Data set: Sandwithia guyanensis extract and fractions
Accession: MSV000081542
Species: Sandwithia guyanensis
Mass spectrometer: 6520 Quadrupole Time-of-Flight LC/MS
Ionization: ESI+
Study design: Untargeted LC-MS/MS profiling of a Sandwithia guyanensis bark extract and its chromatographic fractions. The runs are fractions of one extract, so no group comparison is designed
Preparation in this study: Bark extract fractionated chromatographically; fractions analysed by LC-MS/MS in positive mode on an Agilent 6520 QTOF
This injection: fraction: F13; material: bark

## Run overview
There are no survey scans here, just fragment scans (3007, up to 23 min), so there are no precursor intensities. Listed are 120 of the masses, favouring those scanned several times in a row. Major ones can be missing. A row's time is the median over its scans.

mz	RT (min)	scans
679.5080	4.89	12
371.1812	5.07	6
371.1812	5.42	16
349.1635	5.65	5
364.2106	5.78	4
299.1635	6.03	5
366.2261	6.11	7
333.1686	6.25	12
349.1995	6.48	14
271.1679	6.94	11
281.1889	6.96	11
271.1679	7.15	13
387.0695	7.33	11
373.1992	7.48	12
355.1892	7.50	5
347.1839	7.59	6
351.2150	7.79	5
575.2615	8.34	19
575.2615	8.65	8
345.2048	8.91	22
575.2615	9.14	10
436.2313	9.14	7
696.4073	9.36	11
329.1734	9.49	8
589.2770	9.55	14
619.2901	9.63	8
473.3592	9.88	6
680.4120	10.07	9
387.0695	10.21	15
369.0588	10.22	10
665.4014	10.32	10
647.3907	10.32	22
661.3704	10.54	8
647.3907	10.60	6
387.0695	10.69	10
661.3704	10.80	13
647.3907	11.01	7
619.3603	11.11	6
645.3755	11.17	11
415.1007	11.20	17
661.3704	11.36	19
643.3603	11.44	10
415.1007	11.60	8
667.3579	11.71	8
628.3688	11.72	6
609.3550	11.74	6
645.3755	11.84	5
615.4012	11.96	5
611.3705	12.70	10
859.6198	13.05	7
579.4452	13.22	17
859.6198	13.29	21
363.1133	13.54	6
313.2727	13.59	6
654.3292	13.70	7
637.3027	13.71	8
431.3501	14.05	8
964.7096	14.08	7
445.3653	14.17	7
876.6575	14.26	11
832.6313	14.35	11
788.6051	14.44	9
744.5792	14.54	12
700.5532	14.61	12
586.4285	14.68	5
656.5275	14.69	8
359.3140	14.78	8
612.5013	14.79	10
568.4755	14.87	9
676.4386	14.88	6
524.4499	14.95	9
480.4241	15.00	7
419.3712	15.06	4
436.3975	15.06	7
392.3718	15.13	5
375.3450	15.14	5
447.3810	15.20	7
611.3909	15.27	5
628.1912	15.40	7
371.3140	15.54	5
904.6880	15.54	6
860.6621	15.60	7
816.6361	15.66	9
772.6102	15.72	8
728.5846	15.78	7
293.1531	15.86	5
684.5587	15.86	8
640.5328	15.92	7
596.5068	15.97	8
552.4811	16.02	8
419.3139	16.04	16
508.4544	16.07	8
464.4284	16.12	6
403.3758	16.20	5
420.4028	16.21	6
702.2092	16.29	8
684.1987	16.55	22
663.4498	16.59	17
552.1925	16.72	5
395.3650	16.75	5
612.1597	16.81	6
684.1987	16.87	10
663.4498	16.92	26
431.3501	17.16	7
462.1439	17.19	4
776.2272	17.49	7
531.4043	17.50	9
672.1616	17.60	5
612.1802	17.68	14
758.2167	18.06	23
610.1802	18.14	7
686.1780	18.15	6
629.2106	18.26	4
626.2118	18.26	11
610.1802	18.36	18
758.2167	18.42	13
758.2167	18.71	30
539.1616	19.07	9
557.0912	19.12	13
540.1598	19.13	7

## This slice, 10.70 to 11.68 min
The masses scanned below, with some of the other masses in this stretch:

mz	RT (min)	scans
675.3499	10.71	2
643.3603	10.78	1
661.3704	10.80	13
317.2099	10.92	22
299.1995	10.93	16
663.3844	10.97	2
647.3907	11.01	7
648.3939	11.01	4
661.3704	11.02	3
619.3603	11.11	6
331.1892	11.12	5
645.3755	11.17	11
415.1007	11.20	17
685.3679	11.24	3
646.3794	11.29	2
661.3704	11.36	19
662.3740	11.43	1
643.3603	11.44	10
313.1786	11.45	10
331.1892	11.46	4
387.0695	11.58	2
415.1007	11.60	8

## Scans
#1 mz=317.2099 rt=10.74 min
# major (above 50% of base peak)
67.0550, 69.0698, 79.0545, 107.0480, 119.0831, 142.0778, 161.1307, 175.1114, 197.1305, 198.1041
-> Composition C20H29O3+; not identified further.
Peak assignments:
  198.1041 C14H14O+•
  175.1114 C12H15O+
  142.0778 C11H10+•
  79.0545 C6H7+
  69.0698 C5H9+
  67.0550 C5H7+

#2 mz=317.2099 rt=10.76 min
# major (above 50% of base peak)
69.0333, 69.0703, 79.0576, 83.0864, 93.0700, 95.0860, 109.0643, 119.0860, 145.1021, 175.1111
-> Composition C20H29O3+; not identified further.
Peak assignments:
  175.1111 C12H15O+
  145.1021 C11H13+
  119.0860 C9H11+
  109.0643 C7H9O+
  95.0860 C7H11+
  93.0700 C7H9+
  83.0864 C6H11+
  69.0703 C5H9+
  69.0333 C4H5O+

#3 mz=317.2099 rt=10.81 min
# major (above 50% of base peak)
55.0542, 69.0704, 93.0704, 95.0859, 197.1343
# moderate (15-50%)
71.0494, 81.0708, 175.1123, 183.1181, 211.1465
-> Composition C20H29O3+; not identified further.
Peak assignments:
  175.1123 C12H15O+
  95.0859 C7H11+
  93.0704 C7H9+
  81.0708 C6H9+
  71.0494 C4H7O+
  69.0704 C5H9+
  55.0542 C4H7+

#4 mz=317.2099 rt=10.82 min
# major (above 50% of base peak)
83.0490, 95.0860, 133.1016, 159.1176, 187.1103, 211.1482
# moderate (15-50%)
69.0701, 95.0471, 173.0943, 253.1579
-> Composition C20H29O3+; not identified further.
Peak assignments:
  253.1579 C18H21O+
  211.1482 C16H19+
  159.1176 C12H15+
  133.1016 C10H13+
  95.0860 C7H11+
  83.0490 C5H7O+
  69.0701 C5H9+
Structure candidates for C20H28O3 [M+H]+, most likely first:
  5,6-epoxyretinoate, CC(C=CC12OC1(C)CCCC2(C)C)=CC=CC(C)=CC(=O)O, p=9%
  hydroxyretinoate, CC(C=CC1=C(C)C(O)CCC1(C)C)=CC=CC(C)=CC(=O)O, p=7%
  Spongia-13(16),14-dien-19-oic acid, CC1(C(=O)O)CCCC2(C)C1CCC1(C)c3cocc3CCC12, p=5%
  none of these, p=79%

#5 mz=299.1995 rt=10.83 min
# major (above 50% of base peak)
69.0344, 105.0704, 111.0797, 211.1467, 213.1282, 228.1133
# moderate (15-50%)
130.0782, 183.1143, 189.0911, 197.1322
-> Composition C20H27O2+; not identified further.
Peak assignments:
  213.1282 C15H17O+ loss of C5H10O
  197.1322 C15H17+
  189.0911 C12H13O2+
  130.0782 C10H10+•
  111.0797 C7H11O+
  105.0704 C8H9+
  69.0344 C4H5O+

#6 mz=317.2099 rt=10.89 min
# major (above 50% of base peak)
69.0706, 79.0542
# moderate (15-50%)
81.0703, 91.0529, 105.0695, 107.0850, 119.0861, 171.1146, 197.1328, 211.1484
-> Composition C20H29O3+; not identified further.
Peak assignments:
  211.1484 C16H19+
  197.1328 C15H17+
  119.0861 C9H11+
  107.0850 C8H11+
  105.0695 C8H9+
  81.0703 C6H9+
  79.0542 C6H7+
  69.0706 C5H9+

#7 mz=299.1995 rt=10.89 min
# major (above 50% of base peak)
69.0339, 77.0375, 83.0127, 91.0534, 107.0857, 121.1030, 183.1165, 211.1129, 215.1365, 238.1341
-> Composition C20H27O2+; not identified further.
Peak assignments:
  183.1165 C14H15+
  107.0857 C8H11+
  91.0534 C7H7+
  83.0127 C4H3O2+
  69.0339 C4H5O+
Structure candidates, most likely first:
  5,6-epoxyretinoate, CC(C=CC12OC1(C)CCCC2(C)C)=CC=CC(C)=CC(=O)O as [M+H-H2O]+, p=9%
  6-Methylenetestosterone, C=C1CC2C(CCC3(C)C(O)CCC23)C2(C)C=CC(=O)C=C12 as [M+H]+, p=4%
  none of these, p=87%

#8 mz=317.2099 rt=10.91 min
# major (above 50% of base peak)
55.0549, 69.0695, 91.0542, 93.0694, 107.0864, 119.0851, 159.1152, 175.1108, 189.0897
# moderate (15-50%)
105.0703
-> Composition C20H29O3+; not identified further.
Peak assignments:
  119.0851 C9H11+
  107.0864 C8H11+
  105.0703 C8H9+
  93.0694 C7H9+
  91.0542 C7H7+
  69.0695 C5H9+
  55.0549 C4H7+

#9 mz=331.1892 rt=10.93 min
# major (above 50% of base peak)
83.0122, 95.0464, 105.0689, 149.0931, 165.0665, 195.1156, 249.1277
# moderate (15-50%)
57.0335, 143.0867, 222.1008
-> C20H27O4+; most likely C20H26O4 as [M+H]+. No structure assigned. Some main peaks are unassigned, so the spectrum may be mixed.

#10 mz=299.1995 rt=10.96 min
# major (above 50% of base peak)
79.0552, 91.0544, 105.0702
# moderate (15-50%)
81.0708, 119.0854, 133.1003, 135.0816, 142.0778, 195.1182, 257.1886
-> Composition C20H27O2+; not identified further.
Peak assignments:
  142.0778 C11H10+•
  133.1003 C10H13+
  119.0854 C9H11+
  105.0702 C8H9+
  91.0544 C7H7+
  81.0708 C6H9+
  79.0552 C6H7+

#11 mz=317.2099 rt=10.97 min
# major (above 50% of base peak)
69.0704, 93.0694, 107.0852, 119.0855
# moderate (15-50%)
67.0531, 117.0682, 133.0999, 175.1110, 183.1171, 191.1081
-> Composition C20H29O3+; not identified further.
Peak assignments:
  183.1171 C14H15+
  175.1110 C12H15O+
  119.0855 C9H11+
  107.0852 C8H11+
  93.0694 C7H9+
  69.0704 C5H9+
Structure candidates for C20H28O3 [M+H]+, most likely first:
  hydroxyretinoate, CC(C=CC1=C(C)C(O)CCC1(C)C)=CC=CC(C)=CC(=O)O, p=19%
  5,6-epoxyretinoate, CC(C=CC12OC1(C)CCCC2(C)C)=CC=CC(C)=CC(=O)O, p=15%
  18-hydroxyretinoate, CC(C=CC1=C(CO)CCCC1(C)C)=CC=CC(C)=CC(=O)O, p=10%
  none of these, p=56%

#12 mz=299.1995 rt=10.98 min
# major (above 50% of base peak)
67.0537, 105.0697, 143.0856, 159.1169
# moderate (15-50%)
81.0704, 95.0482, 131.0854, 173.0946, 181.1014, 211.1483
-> Composition C20H27O2+; not identified further.
Peak assignments:
  211.1483 C16H19+ loss of C4H8O2
  181.1014 C14H13+
  159.1169 C12H15+
  143.0856 C11H11+
  131.0854 C10H11+
  105.0697 C8H9+
  95.0482 C6H7O+
  81.0704 C6H9+
  67.0537 C5H7+

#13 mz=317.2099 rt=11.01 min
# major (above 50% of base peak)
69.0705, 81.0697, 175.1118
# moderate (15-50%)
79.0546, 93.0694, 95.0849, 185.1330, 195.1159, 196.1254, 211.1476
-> C20H29O3+; most likely C20H28O3 as [M+H]+. No structure assigned.
Peak assignments:
  211.1476 C16H19+
  196.1254 C15H16+•
  185.1330 C14H17+
  175.1118 C12H15O+
  95.0849 C7H11+
  93.0694 C7H9+
  81.0697 C6H9+
  79.0546 C6H7+
  69.0705 C5H9+

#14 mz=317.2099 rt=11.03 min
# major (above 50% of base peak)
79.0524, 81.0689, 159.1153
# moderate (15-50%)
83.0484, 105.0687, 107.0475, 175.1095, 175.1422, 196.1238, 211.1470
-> Composition C20H29O3+; not identified further. Some main peaks are unassigned, so the spectrum may be mixed.

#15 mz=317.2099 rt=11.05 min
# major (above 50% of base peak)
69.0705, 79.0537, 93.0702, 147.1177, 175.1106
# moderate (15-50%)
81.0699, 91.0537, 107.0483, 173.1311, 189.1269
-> Composition C20H29O3+; not identified further.
Peak assignments:
  189.1269 C13H17O+
  147.1177 C11H15+
  107.0483 C7H7O+
  93.0702 C7H9+
  91.0537 C7H7+
  81.0699 C6H9+
  79.0537 C6H7+
  69.0705 C5H9+
Structure candidates for C20H28O3 [M+H]+, most likely first:
  hydroxyretinoate, CC(C=CC1=C(C)C(O)CCC1(C)C)=CC=CC(C)=CC(=O)O, p=23%
  CC(C=CC=C(C)C1C=C2C(C)(C)CCCC2(C)O1)=CC(=O)O, p=4%
  C=C1CCC2C(C)(C)C(O)CCC2(C)C1C=CC1=CC(=O)OC1, p=4%
  none of these, p=69%

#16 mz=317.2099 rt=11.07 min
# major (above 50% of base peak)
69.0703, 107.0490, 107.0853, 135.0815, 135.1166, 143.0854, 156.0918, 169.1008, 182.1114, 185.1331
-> Composition C20H29O3+; not identified further.
Peak assignments:
  185.1331 C14H17+
  169.1008 C13H13+
  143.0854 C11H11+
  135.1166 C10H15+
  135.0815 C9H11O+
  107.0853 C8H11+
  107.0490 C7H7O+
  69.0703 C5H9+
Structure candidates for C20H28O3 [M+H]+, most likely first:
  5,6-epoxyretinoate, CC(C=CC12OC1(C)CCCC2(C)C)=CC=CC(C)=CC(=O)O, p=9%
  hydroxyretinoate, CC(C=CC1=C(C)C(O)CCC1(C)C)=CC=CC(C)=CC(=O)O, p=8%
  none of these, p=83%

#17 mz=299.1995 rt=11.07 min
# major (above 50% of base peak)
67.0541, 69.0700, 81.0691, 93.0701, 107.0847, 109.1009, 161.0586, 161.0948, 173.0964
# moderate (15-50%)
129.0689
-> Composition C20H27O2+; not identified further.
Peak assignments:
  173.0964 C12H13O+
  109.1009 C8H13+
  107.0847 C8H11+
  93.0701 C7H9+
  81.0691 C6H9+
  69.0700 C5H9+
  67.0541 C5H7+

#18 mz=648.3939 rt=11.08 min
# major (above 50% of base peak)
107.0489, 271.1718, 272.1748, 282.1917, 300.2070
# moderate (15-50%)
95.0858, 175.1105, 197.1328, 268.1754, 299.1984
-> Small ions: 95.0858 C7H11+.

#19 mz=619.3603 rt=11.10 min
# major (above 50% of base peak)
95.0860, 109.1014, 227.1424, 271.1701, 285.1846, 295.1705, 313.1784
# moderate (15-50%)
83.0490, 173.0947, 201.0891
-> Best ion formula, uncertain: C38H51O7+.
Peak assignments:
  295.1705 C20H23O2+
  285.1846 C19H25O2+
  271.1701 C18H23O2+
  227.1424 C16H19O+
  109.1014 C8H13+
  95.0860 C7H11+
  83.0490 C5H7O+

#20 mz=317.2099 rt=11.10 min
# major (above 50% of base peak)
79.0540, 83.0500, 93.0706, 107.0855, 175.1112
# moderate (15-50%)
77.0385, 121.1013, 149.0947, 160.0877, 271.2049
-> C20H29O3+; most likely C20H28O3 as [M+H]+. No structure assigned.
Peak assignments:
  271.2049 C19H27O+ loss of CH2O2
  175.1112 C12H15O+
  160.0877 C11H12O+•
  121.1013 C9H13+
  107.0855 C8H11+
  93.0706 C7H9+
  83.0500 C5H7O+
  79.0540 C6H7+
  77.0385 C6H5+
Structure candidates for C20H28O3 [M+H]+, most likely first:
  5,6-epoxyretinoate, CC(C=CC12OC1(C)CCCC2(C)C)=CC=CC(C)=CC(=O)O, p=16%
  hydroxyretinoate, CC(C=CC1=C(C)C(O)CCC1(C)C)=CC=CC(C)=CC(=O)O, p=9%
  Spongia-13(16),14-dien-19-oic acid, CC1(C(=O)O)CCCC2(C)C1CCC1(C)c3cocc3CCC12, p=7%
  Hardwickic acid, CC1CCC2(C)C(C(=O)O)=CCCC2C1(C)CCc1ccoc1, p=7%
  C=CC1(C)CC2CCC3C(C)(C(=O)O)CCCC3(C)C2=CC1=O, p=5%
  none of these, p=56%

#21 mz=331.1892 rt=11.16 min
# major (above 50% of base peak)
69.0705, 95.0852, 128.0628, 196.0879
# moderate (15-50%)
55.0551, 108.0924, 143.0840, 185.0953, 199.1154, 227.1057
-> Composition C20H27O4+; not identified further.
Peak assignments:
  196.0879 C14H12O+•
  185.0953 C13H13O+
  128.0628 C10H8+•
  95.0852 C7H11+
  69.0705 C5H9+
  55.0551 C4H7+

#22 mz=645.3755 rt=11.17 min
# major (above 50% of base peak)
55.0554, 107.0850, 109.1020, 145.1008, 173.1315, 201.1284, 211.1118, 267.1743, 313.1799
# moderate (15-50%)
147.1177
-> Small ions: 145.1008 C11H13+, 107.0850 C8H11+.

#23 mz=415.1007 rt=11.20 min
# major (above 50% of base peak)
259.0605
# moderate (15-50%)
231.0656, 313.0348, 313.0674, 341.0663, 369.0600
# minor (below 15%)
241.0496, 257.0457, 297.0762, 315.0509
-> Composition C21H19O9+; not identified further.
Peak assignments:
  369.0600 C19H13O8+ loss of C2H6O
  341.0663 C18H13O7+ loss of C3H6O2
  315.0509 C16H11O7+
  313.0348 C16H9O7+
  297.0762 C17H13O5+
  259.0605 C14H11O5+
  257.0457 C14H9O5+
  241.0496 C14H9O4+
  231.0656 C13H11O4+

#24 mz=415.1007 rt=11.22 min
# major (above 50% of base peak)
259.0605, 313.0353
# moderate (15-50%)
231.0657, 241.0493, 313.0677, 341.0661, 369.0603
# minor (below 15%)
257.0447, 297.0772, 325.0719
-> Composition C21H19O9+; not identified further.
Peak assignments:
  369.0603 C19H13O8+ loss of C2H6O
  341.0661 C18H13O7+ loss of C3H6O2
  325.0719 C18H13O6+ loss of C3H6O3
  313.0353 C16H9O7+
  297.0772 C17H13O5+
  259.0605 C14H11O5+
  257.0447 C14H9O5+
  241.0493 C14H9O4+
  231.0657 C13H11O4+

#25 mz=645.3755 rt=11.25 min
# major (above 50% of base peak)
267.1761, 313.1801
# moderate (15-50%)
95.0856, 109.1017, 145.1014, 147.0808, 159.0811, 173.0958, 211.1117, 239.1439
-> Small ions: 145.1014 C11H13+, 109.1017 C8H13+, 95.0856 C7H11+.

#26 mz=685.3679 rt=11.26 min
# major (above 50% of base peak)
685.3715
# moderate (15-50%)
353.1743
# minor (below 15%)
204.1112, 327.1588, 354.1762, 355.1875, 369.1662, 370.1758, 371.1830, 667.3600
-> Best ion formula, uncertain: C40H54NaO8+.
Peak assignments:
  685.3715 C40H54NaO8+ precursor
  667.3600 C40H52NaO7+ loss of H2O
  371.1830 C20H28NaO5+
  370.1758 C20H27NaO5+•
  369.1662 C20H26NaO5+
  355.1875 C20H28NaO4+
  353.1743 C22H25O4+
  327.1588 C20H23O4+

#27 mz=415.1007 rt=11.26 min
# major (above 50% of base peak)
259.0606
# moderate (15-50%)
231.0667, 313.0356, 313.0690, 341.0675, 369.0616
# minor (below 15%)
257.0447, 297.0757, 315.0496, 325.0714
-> Tentatively CCOC1OC(=O)c2c(O)c(C)c3c(c21)Oc1c(C=O)c(OC)cc(C)c1C(=O)O3 or a related isomer (C21H18O9, [M+H]+).
Peak assignments:
  369.0616 C19H13O8+ loss of C2H6O
  325.0714 C18H13O6+ loss of C3H6O3
  315.0496 C16H11O7+
  313.0356 C16H9O7+
  297.0757 C17H13O5+
  259.0606 C14H11O5+
  257.0447 C14H9O5+
Structure candidates for C21H18O9 [M+H]+, most likely first:
  CCOC1OC(=O)c2c(O)c(C)c3c(c21)Oc1c(C=O)c(OC)cc(C)c1C(=O)O3, p=27%
  CCOc1c(C)c2c(c3c1C(=O)OC3O)Oc1c(C=O)c(OC)cc(C)c1C(=O)O2, p=7%
  none of these, p=66%

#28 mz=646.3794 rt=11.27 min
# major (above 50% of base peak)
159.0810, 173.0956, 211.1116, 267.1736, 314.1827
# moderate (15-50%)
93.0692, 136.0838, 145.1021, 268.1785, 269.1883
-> Small ions: 93.0692 C7H9+.

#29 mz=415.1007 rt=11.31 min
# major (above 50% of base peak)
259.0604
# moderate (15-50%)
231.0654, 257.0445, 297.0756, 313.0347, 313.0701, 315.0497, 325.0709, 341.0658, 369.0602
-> Composition C21H19O9+; not identified further.
Peak assignments:
  369.0602 C19H13O8+ loss of C2H6O
  341.0658 C18H13O7+ loss of C3H6O2
  325.0709 C18H13O6+ loss of C3H6O3
  315.0497 C16H11O7+
  313.0701 C17H13O6+
  313.0347 C16H9O7+
  297.0756 C17H13O5+
  259.0604 C14H11O5+
  257.0445 C14H9O5+
  231.0654 C13H11O4+

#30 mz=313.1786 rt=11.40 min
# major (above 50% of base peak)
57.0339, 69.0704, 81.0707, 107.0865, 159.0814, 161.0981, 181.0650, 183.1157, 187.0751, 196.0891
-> Composition C20H25O3+; not identified further.
Peak assignments:
  196.0891 C14H12O+•
  187.0751 C12H11O2+
  181.0650 C13H9O+
  159.0814 C11H11O+
  107.0865 C8H11+
  81.0707 C6H9+
  69.0704 C5H9+
  57.0339 C3H5O+

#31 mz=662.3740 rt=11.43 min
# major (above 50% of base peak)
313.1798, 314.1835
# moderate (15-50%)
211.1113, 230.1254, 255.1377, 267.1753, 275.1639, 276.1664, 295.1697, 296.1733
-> No annotation.

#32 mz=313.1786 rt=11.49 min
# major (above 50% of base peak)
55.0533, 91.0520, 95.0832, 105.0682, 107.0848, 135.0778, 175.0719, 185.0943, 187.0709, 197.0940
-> Best ion formula, uncertain: C20H25O3+. Some main peaks are unassigned, so the spectrum may be mixed.

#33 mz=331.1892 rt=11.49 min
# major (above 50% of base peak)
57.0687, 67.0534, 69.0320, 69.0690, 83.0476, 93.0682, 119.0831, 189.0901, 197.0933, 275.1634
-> Composition C20H27O4+; not identified further. Some main peaks are unassigned, so the spectrum may be mixed.

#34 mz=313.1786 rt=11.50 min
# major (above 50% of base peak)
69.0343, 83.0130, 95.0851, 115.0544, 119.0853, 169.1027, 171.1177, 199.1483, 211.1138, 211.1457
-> Composition C20H25O3+; not identified further.
Peak assignments:
  199.1483 C15H19+
  171.1177 C13H15+
  119.0853 C9H11+
  115.0544 C9H7+
  95.0851 C7H11+
  83.0130 C4H3O2+
  69.0343 C4H5O+

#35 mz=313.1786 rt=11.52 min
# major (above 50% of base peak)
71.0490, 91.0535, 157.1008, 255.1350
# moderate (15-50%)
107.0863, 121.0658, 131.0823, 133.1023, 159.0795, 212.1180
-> Composition C20H25O3+; not identified further.
Peak assignments:
  159.0795 C11H11O+
  157.1008 C12H13+
  121.0658 C8H9O+
  107.0863 C8H11+
  91.0535 C7H7+
  71.0490 C4H7O+

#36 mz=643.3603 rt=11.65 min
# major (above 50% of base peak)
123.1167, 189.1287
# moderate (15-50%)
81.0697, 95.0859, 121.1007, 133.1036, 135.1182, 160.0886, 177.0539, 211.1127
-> Small ions: 123.1167 C9H15+, 121.1007 C9H13+, 95.0859 C7H11+, 81.0697 C6H9+.

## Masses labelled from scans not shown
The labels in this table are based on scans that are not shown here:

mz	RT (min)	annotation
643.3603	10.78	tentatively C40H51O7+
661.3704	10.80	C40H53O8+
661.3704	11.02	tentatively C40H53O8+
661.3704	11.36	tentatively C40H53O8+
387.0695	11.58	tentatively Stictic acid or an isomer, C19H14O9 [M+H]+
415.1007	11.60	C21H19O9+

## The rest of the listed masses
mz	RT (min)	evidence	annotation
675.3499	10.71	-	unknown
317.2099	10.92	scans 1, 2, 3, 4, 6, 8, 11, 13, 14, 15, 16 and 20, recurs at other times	probably C20H28O3 [M+H]+ (perhaps background, or a peak's tail)
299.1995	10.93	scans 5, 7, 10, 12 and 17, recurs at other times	C20H27O2+ (perhaps background, or a peak's tail)
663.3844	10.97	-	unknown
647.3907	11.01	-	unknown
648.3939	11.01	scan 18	unknown
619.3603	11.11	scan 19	tentatively C38H51O7+
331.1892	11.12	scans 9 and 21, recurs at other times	probably C20H26O4 [M+H]+ (the spectrum may be mixed) (perhaps background, or a peak's tail)
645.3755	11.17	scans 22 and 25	unknown
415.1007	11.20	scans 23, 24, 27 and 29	tentatively CCOC1OC(=O)c2c(O)c(C)c3c(c21)Oc1c(C=O)c(OC)cc(C)c1C(=O)O3 or an isomer, C21H18O9 [M+H]+
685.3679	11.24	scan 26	tentatively C40H54NaO8+
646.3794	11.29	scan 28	unknown
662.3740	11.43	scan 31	unknown
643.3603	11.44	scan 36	unknown
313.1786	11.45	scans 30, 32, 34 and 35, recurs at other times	C20H25O3+ (perhaps background, or a peak's tail)
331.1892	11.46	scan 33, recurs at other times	probably C20H27O4+ (the spectrum may be mixed) (perhaps background, or a peak's tail)